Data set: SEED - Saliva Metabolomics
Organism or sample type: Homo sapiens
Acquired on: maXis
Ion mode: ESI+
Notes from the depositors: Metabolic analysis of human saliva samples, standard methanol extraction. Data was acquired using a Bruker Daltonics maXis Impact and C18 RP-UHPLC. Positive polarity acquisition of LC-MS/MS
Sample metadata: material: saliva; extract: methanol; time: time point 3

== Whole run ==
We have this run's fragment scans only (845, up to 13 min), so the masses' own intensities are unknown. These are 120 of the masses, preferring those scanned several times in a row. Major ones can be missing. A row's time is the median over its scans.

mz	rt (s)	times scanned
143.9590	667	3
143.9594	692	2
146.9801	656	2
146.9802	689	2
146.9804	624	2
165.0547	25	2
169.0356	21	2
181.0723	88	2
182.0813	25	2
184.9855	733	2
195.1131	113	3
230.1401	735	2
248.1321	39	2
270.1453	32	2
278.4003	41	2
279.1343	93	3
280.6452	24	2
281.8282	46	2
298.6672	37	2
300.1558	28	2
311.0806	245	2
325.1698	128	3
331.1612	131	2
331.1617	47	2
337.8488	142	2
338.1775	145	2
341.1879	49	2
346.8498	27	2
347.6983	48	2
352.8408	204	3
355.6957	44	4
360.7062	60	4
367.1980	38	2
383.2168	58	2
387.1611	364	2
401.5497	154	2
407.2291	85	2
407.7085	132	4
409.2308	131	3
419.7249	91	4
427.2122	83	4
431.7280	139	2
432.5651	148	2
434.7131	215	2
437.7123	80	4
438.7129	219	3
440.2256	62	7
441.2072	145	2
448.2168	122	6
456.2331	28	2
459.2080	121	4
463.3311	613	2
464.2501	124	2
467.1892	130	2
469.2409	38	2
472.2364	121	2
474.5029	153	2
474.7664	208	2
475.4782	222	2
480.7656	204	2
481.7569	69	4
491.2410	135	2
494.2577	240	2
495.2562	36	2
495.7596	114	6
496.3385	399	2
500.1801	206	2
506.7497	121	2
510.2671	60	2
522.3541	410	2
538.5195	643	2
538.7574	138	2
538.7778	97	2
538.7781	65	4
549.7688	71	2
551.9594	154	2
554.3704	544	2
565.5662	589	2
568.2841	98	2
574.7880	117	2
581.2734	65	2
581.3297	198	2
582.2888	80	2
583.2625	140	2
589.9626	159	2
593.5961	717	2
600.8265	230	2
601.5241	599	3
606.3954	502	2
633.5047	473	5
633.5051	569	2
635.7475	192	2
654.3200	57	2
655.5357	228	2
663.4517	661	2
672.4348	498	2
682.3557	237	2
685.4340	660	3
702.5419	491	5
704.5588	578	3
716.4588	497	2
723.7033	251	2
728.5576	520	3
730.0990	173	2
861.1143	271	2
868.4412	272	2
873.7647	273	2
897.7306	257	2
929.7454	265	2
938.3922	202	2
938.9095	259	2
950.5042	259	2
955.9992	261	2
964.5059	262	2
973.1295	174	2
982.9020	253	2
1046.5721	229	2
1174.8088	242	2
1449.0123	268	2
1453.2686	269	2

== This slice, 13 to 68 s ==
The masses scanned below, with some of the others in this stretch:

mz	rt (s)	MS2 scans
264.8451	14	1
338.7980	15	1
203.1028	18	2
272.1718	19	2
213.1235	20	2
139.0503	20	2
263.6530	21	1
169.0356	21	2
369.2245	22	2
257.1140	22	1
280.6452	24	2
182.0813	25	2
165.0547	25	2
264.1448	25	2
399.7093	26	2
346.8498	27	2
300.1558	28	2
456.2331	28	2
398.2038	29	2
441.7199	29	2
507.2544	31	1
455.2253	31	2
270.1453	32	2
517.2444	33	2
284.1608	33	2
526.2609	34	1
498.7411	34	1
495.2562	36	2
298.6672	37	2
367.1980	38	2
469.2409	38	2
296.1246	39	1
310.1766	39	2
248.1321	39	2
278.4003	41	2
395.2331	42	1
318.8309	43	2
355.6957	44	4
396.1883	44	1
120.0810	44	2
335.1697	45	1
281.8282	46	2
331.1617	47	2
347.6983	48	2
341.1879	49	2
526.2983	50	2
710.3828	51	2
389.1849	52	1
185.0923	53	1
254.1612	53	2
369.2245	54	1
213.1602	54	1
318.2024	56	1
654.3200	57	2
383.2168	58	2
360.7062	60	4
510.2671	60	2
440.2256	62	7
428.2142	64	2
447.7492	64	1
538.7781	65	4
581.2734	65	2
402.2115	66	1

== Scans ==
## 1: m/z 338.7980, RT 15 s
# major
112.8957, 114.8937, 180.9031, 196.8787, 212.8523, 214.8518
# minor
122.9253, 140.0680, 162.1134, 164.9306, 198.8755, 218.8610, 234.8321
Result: Likely inorganic or metal-containing ion. (p = 0.80)

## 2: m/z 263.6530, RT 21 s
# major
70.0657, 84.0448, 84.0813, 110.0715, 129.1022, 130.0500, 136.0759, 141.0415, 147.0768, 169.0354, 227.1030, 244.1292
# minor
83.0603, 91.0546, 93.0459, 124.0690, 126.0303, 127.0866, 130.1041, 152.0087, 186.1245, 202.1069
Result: Formula: undetermined. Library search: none.

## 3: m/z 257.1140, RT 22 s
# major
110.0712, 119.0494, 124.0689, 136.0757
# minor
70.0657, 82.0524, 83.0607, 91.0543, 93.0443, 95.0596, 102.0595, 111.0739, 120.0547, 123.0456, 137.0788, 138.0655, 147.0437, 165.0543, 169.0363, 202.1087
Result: By mass alone: 138.0655 C6H8N3O+, 120.0547 C6H6N3+, 93.0443 C5H5N2+, 91.0543 C7H7+, 83.0607 C4H7N2+. Formula candidates: C12H13N6O+, score 0.11. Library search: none.

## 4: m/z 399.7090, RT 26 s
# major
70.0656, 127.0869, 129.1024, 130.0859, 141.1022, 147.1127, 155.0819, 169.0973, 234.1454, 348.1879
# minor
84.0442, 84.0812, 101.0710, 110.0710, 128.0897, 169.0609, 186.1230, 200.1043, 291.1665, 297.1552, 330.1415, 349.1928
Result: By mass alone: 147.1127 C6H15N2O2+, 127.0869 C6H11N2O+, 110.0710 C5H8N3+, 101.0710 C4H9N2O+, 84.0812 C5H10N+, 84.0442 C4H6NO+, 70.0656 C4H8N+. Formula: undetermined. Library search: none.

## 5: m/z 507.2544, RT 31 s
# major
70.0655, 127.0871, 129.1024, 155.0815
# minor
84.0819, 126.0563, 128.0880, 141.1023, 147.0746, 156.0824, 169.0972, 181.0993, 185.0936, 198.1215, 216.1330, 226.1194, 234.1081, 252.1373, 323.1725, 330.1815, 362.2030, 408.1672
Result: By mass alone: 127.0871 C6H11N2O+, 70.0655 C4H8N+. Formula: undetermined. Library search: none.

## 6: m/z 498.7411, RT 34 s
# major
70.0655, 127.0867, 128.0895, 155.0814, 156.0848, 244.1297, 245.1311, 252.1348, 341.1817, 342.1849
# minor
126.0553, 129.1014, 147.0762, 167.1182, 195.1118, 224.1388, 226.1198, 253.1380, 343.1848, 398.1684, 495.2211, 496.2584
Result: By mass alone: 147.0762 C5H11N2O3+, 127.0867 C6H11N2O+, 126.0553 C6H8NO2+, 70.0655 C4H8N+. Formula: undetermined. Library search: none.

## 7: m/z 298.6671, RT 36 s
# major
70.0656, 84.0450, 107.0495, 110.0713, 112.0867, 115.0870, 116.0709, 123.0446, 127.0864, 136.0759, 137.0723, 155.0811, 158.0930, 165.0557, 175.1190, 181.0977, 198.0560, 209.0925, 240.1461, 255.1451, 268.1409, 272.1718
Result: By mass alone: 84.0450 C4H6NO+, 70.0656 C4H8N+. Formula: undetermined. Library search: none.

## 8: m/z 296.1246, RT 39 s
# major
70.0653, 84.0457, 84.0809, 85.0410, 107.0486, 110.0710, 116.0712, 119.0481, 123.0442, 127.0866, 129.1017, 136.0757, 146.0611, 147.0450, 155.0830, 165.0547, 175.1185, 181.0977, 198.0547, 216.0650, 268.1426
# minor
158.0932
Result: Ion C13H18N3O5+, likely [M+H]+ of C13H17N3O5; structure open. (p = 0.79).
Chance of each structure for C13H17N3O5 [M+H]+: Asparaginyl-Tyrosine, NC(=O)CC(N)C(=O)NC(Cc1ccc(O)cc1)C(=O)O, p=0.23 | other, p=0.77
Assigned peaks: 216.0650: C12H10NO3+ | 198.0547: C12H8NO2+ | 181.0977: C9H13N2O2+ (loss of C4H5NO3) | 165.0547: C9H9O3+ (loss of C4H9N3O2) | 158.0932: C6H12N3O2+ (loss of C7H6O3) | 147.0450: C9H7O2+ (loss of C4H11N3O3) | 136.0757: C8H10NO+ (loss of C5H8N2O4) | 127.0866: C6H11N2O+ (loss of C7H7NO4) | 123.0442: C7H7O2+ (loss of C6H11N3O3) | 119.0481: C6H5N3+• | 116.0712: C5H10NO2+ (loss of C8H8N2O3) | 110.0710: C5H8N3+ (loss of C8H10O5) | 107.0486: C7H7O+ (loss of C6H11N3O4) | 84.0809: C5H10N+ | 70.0653: C4H8N+

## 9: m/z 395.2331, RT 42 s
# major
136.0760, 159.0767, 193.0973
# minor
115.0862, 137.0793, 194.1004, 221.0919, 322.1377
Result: By mass alone: 136.0760 C8H10NO+. Formula candidates: C24H31N2O3+, score 0.29. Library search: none.

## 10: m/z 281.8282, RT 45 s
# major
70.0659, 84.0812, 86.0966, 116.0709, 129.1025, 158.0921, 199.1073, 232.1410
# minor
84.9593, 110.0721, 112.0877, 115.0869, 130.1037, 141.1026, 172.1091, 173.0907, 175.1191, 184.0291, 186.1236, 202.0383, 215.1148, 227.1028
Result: By mass alone: 70.0659 C4H8N+. Formula: undetermined. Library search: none.

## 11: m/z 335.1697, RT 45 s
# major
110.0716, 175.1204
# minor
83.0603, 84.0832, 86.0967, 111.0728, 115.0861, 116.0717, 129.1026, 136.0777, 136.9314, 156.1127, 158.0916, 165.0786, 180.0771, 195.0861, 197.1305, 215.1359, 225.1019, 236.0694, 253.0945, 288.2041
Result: By mass alone: 158.0916 C6H12N3O2+, 156.1127 C7H14N3O+, 115.0861 C5H11N2O+, 86.0967 C5H12N+, 83.0603 C4H7N2+. Formula: undetermined. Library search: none.

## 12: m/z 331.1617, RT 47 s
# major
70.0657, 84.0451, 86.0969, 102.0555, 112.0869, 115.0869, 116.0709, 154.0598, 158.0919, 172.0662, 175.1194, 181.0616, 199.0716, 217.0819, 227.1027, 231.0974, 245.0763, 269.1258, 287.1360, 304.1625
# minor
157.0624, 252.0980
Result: By mass alone: 158.0919 C6H12N3O2+, 116.0709 C5H10NO2+, 115.0869 C5H11N2O+, 102.0555 C4H8NO2+, 86.0969 C5H12N+, 84.0451 C4H6NO+, 70.0657 C4H8N+. Formula: undetermined. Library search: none.

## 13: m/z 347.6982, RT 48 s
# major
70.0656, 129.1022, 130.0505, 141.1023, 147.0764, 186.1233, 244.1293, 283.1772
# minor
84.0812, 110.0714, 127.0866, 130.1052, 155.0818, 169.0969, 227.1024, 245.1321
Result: By mass alone: 147.0764 C5H11N2O3+, 141.1023 C7H13N2O+, 130.0505 C5H8NO3+, 84.0812 C5H10N+, 70.0656 C4H8N+. Formula: undetermined. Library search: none.

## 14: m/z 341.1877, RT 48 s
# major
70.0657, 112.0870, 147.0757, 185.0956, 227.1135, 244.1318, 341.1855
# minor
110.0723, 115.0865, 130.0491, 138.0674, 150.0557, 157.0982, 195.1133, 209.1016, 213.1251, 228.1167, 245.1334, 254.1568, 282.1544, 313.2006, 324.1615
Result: By mass alone: 147.0757 C5H11N2O3+, 130.0491 C5H8NO3+, 115.0865 C5H11N2O+, 70.0657 C4H8N+. Formula: undetermined. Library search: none.

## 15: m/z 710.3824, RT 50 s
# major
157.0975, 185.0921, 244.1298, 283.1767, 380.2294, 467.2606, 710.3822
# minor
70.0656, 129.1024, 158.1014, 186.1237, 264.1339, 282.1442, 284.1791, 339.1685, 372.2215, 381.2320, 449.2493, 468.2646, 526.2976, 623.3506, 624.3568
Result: Ion C31H52N9O10+, likely [M+H]+ of C31H51N9O10; structure open. (p = 0.87).
Chance of each structure for C31H51N9O10 [M+H]+: NCCCCC(NC(=O)CNC(=O)C1CCCN1C(=O)C1CCCN1C(=O)C(N)CO)C(=O)N1CCCC1C(=O)NC(CCC(N)=O)C(=O)O (in silico), p=0.19 | other, p=0.81
Assigned peaks: 710.3822: C31H52N9O10+ precursor | 623.3506: C28H47N8O8+ (loss of C3H5NO2) | 526.2976: C23H40N7O7+ (loss of C8H12N2O3) | 282.1442: C13H20N3O4+ | 264.1339: C13H18N3O3+ | 186.1237: C8H16N3O2+ | 185.0921: C8H13N2O3+ | 157.0975: C7H13N2O2+ | 70.0656: C4H8N+

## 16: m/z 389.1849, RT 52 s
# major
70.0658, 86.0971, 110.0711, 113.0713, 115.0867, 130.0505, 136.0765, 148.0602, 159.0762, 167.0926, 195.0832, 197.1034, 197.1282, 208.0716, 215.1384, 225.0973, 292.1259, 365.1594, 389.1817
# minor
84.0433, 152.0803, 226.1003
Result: By mass alone: 159.0762 C6H11N2O3+, 136.0765 C8H10NO+, 130.0505 C5H8NO3+, 115.0867 C5H11N2O+, 113.0713 C5H9N2O+, 110.0711 C5H8N3+, 86.0971 C5H12N+, 70.0658 C4H8N+. Formula: undetermined. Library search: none.

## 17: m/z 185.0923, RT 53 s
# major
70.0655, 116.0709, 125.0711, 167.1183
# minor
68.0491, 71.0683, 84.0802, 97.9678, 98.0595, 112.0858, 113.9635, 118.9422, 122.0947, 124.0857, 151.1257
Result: Ion C8H13N2O3+, likely [M+H]+ of C8H12N2O3; structure open. (p = 0.78).
Chance of each structure for C8H12N2O3 [M+H]+: C=NCC(=O)N1CCCC1C(=O)O (in silico), p=0.13 | C=C(N)C(=O)N1CCCC1C(=O)O (in silico), p=0.04 | other, p=0.83
Assigned peaks: 125.0711: C6H9N2O+ (loss of C2H4O2) | 116.0709: C5H10NO2+ (loss of C3H3NO) | 98.0595: C5H8NO+ (loss of C3H5NO2) | 84.0802: C5H10N+ (loss of C3H3NO3) | 70.0655: C4H8N+ (loss of C4H5NO3) | 68.0491: C4H6N+ (loss of C4H7NO3)

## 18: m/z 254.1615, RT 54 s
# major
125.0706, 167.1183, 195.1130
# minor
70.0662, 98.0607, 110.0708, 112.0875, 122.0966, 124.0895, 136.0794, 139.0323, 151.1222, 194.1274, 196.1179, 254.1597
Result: [M+H]+ of C11H19N5O2; a weak lead is Verpacamide A, NC(N)=NCCCC1NC(=O)C2CCCN2C1=O or something close to it. (p = 0.53). Likely class: Carboxylic acids and derivatives.
Assigned peaks: 254.1597: C11H20N5O2+ precursor | 195.1130: C10H15N2O2+ (loss of CH5N3) | 167.1183: C9H15N2O+ (loss of C2H5N3O) | 151.1222: C9H15N2+ (loss of C2H5N3O2) | 125.0706: C6H9N2O+ (loss of C5H11N3O) | 122.0966: C8H12N+ (loss of C3H8N4O2) | 112.0875: C5H10N3+ (loss of C6H10N2O2) | 110.0708: C5H8N3+ (loss of C6H12N2O2) | 98.0607: C5H8NO+ (loss of C6H12N4O)

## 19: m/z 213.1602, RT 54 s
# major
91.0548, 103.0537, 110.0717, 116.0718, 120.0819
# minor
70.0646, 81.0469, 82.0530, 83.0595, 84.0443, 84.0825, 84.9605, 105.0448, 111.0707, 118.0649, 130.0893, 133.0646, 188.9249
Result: The ion is C11H21N2O2+. A better scan would help confirm this. (p = 0.92).
Assigned peaks: 118.0649: C8H8N+ | 105.0448: C6H5N2+ | 103.0537: C8H7+ | 91.0548: C7H7+ | 84.0443: C4H6NO+ (loss of C7H15NO) | 83.0595: C4H7N2+ (loss of C7H14O2) | 70.0646: C4H8N+ (loss of C7H13NO2)

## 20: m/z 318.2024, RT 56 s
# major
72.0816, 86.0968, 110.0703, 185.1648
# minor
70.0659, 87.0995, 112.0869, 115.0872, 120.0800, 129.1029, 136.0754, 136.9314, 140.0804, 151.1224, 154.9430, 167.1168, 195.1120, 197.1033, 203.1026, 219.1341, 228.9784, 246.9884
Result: Ion C14H28N3O5+, likely [M+H]+ of C14H27N3O5; structure open. (p = 0.97).
Assigned peaks: 219.1341: C9H19N2O4+ (loss of C5H9NO) | 203.1026: C8H15N2O4+ (loss of C6H13NO) | 185.1648: C10H21N2O+ (loss of C4H7NO4) | 151.1224: C9H15N2+ (loss of C5H13NO5) | 136.0754: C8H10NO+ | 120.0800: C8H10N+ | 115.0872: C5H11N2O+ | 112.0869: C5H10N3+ | 110.0703: C5H8N3+ | 86.0968: C5H12N+ | 72.0816: C4H10N+ | 70.0659: C4H8N+

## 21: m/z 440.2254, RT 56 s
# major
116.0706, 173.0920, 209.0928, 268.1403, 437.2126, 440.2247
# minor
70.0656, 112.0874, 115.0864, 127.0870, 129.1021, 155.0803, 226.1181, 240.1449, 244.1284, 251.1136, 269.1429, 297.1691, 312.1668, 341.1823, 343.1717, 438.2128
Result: Ion C18H30N7O6+, likely [M+H]+ of C18H29N7O6; structure open. (p = 0.95).
Chance of each structure for C18H29N7O6 [M+H]+: N=C(N)NCCCC(NC(=O)C1CCC(=O)N1)C(=O)NCC(=O)N1CCCC1C(=O)O (in silico), p=0.21 | other, p=0.79
Assigned peaks: 440.2247: C18H30N7O6+ precursor | 343.1717: C13H23N6O5+ (loss of C5H7NO) | 341.1823: C15H25N4O5+ (loss of C3H5N3O) | 312.1668: C13H22N5O4+ (loss of C5H8N2O2) | 268.1403: C11H18N5O3+ (loss of C7H12N2O3) | 251.1136: C11H15N4O3+ (loss of C7H15N3O3) | 244.1284: C10H18N3O4+ (loss of C8H12N4O2) | 226.1181: C10H16N3O3+ | 209.0928: C10H13N2O3+ | 173.0920: C7H13N2O3+ | 155.0803: C5H9N5O+• | 127.0870: C6H11N2O+ | 116.0706: C5H10NO2+ | 115.0864: C5H11N2O+ | 112.0874: C5H10N3+ | 70.0656: C4H8N+

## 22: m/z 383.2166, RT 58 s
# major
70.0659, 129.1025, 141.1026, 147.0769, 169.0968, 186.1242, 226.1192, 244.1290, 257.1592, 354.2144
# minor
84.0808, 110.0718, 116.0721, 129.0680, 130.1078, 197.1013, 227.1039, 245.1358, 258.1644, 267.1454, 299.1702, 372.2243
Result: By mass alone: 141.1026 C7H13N2O+, 84.0808 C5H10N+, 70.0659 C4H8N+. Formula candidates: C19H31N2O6+, score 0.34. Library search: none.

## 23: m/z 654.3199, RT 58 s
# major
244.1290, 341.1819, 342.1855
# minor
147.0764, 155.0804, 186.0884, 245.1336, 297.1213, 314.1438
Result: Ion C27H44N9O10+, likely [M+H]+ of C27H43N9O10; structure open. (p = 0.98). Likely class: Polypeptides.
Chance of each structure for C27H43N9O10 [M+H]+: NCC(=O)NC(CCC(N)=O)C(=O)NC(CCC(N)=O)C(=O)N1CCCC1C(=O)N1CCCC1C(=O)NC(CCC(N)=O)C(=O)O (in silico), p=0.13 | other, p=0.87
Assigned peaks: 314.1438: C11H24NO9+ | 297.1213: C13H13N8O+ | 244.1290: C10H18N3O4+ | 147.0764: C5H11N2O3+

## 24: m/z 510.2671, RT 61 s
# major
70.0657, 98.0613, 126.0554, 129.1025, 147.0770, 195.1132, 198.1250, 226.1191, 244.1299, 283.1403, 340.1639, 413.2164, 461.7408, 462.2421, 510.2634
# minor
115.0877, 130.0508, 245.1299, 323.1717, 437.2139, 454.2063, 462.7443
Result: Ion formula probably C22H36N7O7+. (p = 0.69).
Assigned peaks: 510.2634: C22H36N7O7+ precursor | 454.2063: C18H28N7O7+ (loss of C4H8) | 437.2139: C19H29N6O6+ (loss of C3H7NO) | 340.1639: C19H22N3O3+ | 323.1717: C15H23N4O4+ (loss of C7H13N3O3) | 283.1403: C12H19N4O4+ | 226.1191: C10H16N3O3+ | 195.1132: C10H15N2O2+ | 147.0770: C5H11N2O3+ | 130.0508: C5H8NO3+ | 126.0554: C6H8NO2+ | 70.0657: C4H8N+

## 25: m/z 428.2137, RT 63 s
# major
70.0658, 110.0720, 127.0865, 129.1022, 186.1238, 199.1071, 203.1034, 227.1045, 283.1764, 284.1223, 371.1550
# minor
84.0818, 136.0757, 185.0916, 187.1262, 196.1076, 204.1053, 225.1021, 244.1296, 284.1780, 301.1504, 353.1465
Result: By mass alone: 70.0658 C4H8N+. Formula: undetermined. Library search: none.

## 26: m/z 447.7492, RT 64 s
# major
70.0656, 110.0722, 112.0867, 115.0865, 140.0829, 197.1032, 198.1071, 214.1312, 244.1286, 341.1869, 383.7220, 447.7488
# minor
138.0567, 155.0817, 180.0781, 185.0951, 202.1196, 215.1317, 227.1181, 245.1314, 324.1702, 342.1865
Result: By mass alone: 115.0865 C5H11N2O+, 112.0867 C5H10N3+, 70.0656 C4H8N+. Formula: undetermined. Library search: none.

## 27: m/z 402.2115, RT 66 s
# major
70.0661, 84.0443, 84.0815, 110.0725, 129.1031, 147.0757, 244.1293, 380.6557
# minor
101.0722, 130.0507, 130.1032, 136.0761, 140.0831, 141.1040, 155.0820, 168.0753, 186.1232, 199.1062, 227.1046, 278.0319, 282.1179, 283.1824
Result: By mass alone: 147.0757 C5H11N2O3+, 136.0761 C8H10NO+, 130.0507 C5H8NO3+, 84.0815 C5H10N+, 84.0443 C4H6NO+. Formula: undetermined. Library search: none.

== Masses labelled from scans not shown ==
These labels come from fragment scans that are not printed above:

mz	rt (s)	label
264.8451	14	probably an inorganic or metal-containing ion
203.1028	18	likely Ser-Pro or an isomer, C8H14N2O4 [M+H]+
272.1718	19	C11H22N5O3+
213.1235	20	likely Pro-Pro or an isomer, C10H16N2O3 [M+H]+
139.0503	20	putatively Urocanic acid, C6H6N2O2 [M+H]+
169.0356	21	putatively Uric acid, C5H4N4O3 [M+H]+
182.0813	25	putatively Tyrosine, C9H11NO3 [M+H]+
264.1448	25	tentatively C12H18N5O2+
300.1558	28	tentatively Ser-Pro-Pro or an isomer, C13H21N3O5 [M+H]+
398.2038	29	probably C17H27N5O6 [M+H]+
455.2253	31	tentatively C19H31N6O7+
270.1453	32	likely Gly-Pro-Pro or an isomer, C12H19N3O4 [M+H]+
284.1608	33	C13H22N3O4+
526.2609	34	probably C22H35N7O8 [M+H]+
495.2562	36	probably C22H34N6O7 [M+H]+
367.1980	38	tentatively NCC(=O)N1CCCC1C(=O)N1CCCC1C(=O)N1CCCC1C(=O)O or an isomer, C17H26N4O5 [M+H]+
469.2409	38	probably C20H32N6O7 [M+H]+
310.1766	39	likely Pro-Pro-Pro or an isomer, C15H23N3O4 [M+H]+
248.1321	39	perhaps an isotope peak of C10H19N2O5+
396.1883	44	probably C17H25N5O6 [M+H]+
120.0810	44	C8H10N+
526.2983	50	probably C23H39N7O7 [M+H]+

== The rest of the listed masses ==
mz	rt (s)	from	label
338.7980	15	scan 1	probably an inorganic or metal-containing ion
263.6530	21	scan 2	unknown
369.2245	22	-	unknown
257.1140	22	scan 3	unknown
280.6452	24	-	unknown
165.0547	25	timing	probably [M+H-NH3]+ of the molecule that gives 182.0813 (putatively Tyrosine)
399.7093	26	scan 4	unknown
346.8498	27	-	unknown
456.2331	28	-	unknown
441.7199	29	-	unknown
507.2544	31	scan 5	unknown
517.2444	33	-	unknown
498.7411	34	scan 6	unknown
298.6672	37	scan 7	unknown
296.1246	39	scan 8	probably C13H17N3O5 [M+H]+
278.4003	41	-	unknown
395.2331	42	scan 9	unknown
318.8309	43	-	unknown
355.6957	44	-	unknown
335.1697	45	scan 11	unknown
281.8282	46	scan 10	unknown
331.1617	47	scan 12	unknown
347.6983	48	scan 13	unknown
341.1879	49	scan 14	unknown
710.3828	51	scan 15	probably C31H51N9O10 [M+H]+
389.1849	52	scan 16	unknown
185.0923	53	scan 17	probably C8H12N2O3 [M+H]+
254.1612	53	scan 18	tentatively Verpacamide A or an isomer, C11H19N5O2 [M+H]+
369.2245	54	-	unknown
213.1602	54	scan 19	probably C11H21N2O2+
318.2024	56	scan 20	probably C14H27N3O5 [M+H]+
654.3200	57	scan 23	probably C27H43N9O10 [M+H]+
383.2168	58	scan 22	unknown
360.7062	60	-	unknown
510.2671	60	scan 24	tentatively C22H36N7O7+
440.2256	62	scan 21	probably C18H29N7O6 [M+H]+
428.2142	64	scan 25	unknown
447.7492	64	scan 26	unknown
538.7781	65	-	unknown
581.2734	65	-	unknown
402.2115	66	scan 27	unknown

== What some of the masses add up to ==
- At 25 s, 2 masses probably come from one molecule, putatively Tyrosine (C9H11NO3): 182.0813 [M+H]+ and 165.0547 [M+H-NH3]+.